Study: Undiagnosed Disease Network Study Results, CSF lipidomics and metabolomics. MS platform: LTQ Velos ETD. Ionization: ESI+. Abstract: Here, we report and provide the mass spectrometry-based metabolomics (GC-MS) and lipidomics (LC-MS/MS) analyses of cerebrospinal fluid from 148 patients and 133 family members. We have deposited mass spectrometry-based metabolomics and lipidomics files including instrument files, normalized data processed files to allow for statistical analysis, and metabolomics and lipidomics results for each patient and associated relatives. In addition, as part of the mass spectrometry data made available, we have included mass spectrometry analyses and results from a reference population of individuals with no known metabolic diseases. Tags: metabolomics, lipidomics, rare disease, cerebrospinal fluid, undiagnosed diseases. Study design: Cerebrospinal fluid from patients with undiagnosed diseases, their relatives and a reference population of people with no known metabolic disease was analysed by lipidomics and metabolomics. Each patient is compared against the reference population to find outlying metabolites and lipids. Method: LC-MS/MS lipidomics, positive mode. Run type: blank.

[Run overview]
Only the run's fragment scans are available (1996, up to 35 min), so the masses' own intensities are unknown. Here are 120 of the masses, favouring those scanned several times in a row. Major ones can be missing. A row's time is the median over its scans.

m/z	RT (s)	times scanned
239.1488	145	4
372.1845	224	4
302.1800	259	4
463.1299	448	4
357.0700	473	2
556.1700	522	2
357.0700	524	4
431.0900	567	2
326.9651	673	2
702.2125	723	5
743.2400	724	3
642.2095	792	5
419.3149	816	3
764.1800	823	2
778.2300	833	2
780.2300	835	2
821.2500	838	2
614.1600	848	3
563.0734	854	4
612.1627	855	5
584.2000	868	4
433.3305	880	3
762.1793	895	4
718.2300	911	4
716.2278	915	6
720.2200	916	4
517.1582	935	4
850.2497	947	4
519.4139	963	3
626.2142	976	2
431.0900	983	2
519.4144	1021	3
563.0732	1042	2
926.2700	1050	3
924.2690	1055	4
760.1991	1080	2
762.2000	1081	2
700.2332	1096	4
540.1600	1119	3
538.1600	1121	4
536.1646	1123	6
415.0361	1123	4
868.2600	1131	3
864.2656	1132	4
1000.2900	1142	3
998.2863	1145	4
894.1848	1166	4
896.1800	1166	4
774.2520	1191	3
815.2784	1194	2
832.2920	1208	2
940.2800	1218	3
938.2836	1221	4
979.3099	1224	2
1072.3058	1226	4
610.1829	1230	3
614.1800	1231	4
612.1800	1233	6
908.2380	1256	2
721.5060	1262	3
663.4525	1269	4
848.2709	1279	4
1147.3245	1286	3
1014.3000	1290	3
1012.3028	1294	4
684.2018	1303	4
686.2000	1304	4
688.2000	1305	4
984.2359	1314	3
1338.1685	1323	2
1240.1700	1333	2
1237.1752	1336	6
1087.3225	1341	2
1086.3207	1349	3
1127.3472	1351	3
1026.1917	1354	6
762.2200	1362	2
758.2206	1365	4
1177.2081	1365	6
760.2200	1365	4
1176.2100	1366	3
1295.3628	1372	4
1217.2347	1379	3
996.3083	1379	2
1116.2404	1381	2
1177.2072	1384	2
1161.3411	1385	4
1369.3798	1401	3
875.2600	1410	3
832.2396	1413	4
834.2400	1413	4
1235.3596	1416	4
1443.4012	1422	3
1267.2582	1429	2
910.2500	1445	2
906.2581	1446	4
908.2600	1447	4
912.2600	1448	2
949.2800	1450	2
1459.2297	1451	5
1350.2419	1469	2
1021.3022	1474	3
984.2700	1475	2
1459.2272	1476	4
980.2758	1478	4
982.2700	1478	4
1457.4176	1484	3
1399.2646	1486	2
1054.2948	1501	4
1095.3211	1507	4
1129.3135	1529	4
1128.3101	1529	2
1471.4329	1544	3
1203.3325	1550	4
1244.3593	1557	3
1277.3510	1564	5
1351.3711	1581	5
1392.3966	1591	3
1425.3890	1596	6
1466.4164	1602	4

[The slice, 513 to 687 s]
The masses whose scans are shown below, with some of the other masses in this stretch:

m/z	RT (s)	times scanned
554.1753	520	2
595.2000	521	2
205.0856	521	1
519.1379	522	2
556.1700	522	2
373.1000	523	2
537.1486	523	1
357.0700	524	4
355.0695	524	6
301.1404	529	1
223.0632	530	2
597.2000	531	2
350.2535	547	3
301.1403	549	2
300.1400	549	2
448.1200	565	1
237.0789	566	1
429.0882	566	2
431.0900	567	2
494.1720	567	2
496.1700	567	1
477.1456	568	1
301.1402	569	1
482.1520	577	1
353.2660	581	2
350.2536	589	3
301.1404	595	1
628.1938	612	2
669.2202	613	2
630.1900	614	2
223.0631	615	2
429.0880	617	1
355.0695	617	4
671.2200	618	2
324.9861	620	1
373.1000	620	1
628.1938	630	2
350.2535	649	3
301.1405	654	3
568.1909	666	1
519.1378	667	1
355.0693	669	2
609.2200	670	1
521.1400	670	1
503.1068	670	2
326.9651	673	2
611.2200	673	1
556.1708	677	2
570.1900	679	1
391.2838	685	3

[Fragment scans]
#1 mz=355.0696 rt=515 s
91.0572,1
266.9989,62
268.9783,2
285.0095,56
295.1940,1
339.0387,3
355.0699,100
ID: Reads as siloxane background ion. (p = 0.95)

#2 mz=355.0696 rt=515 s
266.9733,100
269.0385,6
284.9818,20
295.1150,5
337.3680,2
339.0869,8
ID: Reads as siloxane background ion. This scan alone may not settle the call. (p = 0.93)

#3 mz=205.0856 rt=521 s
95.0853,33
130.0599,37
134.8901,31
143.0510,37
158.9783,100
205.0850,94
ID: Ion formula probably C12H13O3+. This scan alone may not settle the call.

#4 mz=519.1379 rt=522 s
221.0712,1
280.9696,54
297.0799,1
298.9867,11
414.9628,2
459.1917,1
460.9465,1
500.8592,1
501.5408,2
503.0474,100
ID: Reads as siloxane background ion. This scan alone may not settle the call. (p = 0.93)

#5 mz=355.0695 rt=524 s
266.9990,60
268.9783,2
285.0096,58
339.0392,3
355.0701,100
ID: Reads as siloxane background ion. (p = 0.95)

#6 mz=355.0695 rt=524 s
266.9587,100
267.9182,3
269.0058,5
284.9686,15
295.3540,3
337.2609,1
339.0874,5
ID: Reads as siloxane background ion. This scan alone may not settle the call. (p = 0.93)

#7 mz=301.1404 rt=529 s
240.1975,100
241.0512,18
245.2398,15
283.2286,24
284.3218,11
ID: Ion formula probably C16H22NaO4+. This scan alone may not settle the call.

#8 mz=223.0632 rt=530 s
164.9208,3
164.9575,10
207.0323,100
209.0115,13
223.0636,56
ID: Reads as siloxane background ion. (p = 0.95)

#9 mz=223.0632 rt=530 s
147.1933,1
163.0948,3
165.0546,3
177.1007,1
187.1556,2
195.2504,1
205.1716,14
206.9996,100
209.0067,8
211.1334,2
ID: Reads as siloxane background ion. This scan alone may not settle the call. (p = 0.93)

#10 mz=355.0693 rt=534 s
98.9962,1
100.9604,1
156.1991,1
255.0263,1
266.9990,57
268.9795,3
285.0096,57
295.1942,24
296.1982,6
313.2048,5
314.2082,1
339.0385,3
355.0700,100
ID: Reads as siloxane background ion. (p = 0.95)

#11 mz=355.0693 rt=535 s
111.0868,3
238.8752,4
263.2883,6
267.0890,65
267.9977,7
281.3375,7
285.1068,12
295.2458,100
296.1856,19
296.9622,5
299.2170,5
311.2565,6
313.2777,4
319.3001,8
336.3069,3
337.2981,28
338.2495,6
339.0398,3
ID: Reads as siloxane background ion. This scan alone may not settle the call. (p = 0.93)

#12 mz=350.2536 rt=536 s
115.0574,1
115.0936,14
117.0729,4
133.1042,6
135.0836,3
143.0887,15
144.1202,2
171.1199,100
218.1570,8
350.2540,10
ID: Candidate ion formulas, none certain: C21H36NOS+ 0.40.

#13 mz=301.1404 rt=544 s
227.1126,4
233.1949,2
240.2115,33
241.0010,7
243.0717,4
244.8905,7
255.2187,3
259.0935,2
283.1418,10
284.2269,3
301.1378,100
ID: Composition C16H22NaO4+; not identified further. This ion alone may not settle the call.

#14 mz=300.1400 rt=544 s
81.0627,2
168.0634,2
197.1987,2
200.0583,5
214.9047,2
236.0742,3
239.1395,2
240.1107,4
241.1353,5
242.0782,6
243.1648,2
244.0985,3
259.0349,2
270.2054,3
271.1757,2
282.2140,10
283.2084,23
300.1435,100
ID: No annotation.

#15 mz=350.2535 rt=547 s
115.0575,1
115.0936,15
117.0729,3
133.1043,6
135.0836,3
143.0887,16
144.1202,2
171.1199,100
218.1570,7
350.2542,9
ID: Candidate ion formulas, none certain: C21H36NOS+ 0.40.

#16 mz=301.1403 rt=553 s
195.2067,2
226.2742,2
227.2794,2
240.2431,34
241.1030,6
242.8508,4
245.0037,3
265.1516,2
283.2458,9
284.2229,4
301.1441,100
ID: Composition C16H22NaO4+; not identified further. This ion alone may not settle the call.

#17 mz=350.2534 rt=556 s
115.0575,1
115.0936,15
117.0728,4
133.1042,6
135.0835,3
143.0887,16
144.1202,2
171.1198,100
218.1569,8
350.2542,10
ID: Candidate ion formulas, none certain: C21H36NOS+ 0.41.

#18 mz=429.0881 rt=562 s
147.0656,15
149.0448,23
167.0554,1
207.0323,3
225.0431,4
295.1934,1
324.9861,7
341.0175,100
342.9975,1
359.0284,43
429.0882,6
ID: Reads as siloxane background ion. (p = 0.95)

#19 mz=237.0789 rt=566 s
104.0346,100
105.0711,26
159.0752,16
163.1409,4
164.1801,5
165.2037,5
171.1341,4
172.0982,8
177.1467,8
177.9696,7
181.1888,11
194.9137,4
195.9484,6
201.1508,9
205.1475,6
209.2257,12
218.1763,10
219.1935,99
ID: Fragments with one fitting formula: 105.0711 C8H9+.

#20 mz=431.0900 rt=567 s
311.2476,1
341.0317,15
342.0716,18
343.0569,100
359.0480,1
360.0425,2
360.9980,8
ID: Candidate ion formulas, none certain: C21H20O8P+ 0.13.

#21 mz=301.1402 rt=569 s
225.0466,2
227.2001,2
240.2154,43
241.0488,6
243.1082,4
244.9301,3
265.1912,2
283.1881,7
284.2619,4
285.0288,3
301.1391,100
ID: Composition C16H22NaO4+; not identified further. This ion alone may not settle the call.

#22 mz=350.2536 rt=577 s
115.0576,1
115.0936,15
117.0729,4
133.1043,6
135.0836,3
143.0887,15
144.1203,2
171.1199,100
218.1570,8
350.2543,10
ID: Candidate ion formulas, none certain: C21H36NOS+ 0.36.

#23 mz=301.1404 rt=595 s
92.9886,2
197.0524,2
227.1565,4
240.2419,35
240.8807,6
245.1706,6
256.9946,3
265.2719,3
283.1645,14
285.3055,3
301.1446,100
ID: Composition C16H22NaO4+; not identified further. This ion alone may not settle the call.

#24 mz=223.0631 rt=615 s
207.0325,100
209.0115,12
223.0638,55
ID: Ion formula probably C11H12ClN2O+. (p = 0.75)

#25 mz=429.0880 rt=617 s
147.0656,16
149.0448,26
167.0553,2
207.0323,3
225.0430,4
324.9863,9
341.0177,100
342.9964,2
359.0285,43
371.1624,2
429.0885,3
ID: Reads as siloxane background ion. (p = 0.95)

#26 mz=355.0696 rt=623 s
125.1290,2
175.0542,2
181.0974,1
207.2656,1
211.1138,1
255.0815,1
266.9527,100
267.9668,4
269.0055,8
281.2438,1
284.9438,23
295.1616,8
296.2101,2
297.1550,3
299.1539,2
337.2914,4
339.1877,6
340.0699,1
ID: Reads as siloxane background ion. This scan alone may not settle the call. (p = 0.93)

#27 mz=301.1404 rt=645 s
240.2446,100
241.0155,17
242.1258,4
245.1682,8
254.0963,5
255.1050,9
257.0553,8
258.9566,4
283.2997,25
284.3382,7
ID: Composition C16H22NaO4+; not identified further. This ion alone may not settle the call.

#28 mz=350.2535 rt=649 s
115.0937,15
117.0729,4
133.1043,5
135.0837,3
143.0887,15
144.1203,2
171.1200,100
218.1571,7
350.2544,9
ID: Candidate ion formulas, none certain: C21H36NOS+ 0.41.

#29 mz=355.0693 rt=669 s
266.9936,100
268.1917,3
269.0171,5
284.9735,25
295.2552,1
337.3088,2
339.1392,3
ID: Reads as siloxane background ion. This scan alone may not settle the call. (p = 0.93)

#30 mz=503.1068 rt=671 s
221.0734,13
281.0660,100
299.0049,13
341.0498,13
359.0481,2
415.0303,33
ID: Reads as siloxane background ion. This scan alone may not settle the call. (p = 0.93)

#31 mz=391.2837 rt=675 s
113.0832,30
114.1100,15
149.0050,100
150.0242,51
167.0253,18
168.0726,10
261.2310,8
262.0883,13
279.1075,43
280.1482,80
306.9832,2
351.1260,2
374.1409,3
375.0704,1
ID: Ion formula probably C24H39O4+. This scan alone may not settle the call. Much of the strong signal is not assigned to this ion.

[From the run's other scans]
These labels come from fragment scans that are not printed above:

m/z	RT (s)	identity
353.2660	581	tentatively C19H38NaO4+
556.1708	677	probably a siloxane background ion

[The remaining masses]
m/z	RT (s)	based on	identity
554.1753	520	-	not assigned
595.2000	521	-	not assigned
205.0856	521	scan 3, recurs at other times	tentatively C12H13O3+ (perhaps background, or a peak's tail)
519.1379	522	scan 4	probably a siloxane background ion
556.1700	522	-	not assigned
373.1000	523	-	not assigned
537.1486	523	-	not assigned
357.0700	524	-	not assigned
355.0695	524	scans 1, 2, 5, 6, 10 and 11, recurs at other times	probably a siloxane background ion (perhaps background, or a peak's tail)
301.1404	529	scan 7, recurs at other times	tentatively C16H22NaO4+ (perhaps background, or a peak's tail)
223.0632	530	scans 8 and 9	probably a siloxane background ion
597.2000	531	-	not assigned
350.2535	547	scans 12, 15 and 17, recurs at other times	not assigned (perhaps background, or a peak's tail)
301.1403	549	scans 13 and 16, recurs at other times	probably C16H22NaO4+ (perhaps background, or a peak's tail)
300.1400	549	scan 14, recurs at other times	not assigned (perhaps background, or a peak's tail)
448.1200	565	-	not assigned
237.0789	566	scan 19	not assigned
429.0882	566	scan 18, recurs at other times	probably a siloxane background ion (perhaps background, or a peak's tail)
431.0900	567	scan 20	not assigned
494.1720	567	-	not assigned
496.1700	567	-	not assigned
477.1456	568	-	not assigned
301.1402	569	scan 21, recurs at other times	probably C16H22NaO4+ (perhaps background, or a peak's tail)
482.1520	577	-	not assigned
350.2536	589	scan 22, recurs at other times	not assigned (perhaps background, or a peak's tail)
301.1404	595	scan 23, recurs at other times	probably C16H22NaO4+ (perhaps background, or a peak's tail)
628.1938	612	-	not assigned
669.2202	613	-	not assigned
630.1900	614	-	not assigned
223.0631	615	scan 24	tentatively C11H12ClN2O+
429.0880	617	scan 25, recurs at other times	probably a siloxane background ion (perhaps background, or a peak's tail)
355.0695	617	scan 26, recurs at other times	probably a siloxane background ion (perhaps background, or a peak's tail)
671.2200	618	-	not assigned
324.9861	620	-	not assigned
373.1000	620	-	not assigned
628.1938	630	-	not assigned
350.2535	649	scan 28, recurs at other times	not assigned (perhaps background, or a peak's tail)
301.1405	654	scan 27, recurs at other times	probably C16H22NaO4+ (perhaps background, or a peak's tail)
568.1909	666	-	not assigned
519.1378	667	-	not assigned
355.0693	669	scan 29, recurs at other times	probably a siloxane background ion (perhaps background, or a peak's tail)
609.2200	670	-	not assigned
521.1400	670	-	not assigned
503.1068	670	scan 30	probably a siloxane background ion
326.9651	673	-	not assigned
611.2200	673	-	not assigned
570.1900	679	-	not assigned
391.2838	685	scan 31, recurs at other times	tentatively C24H39O4+ (the spectrum may be mixed) (perhaps background, or a peak's tail)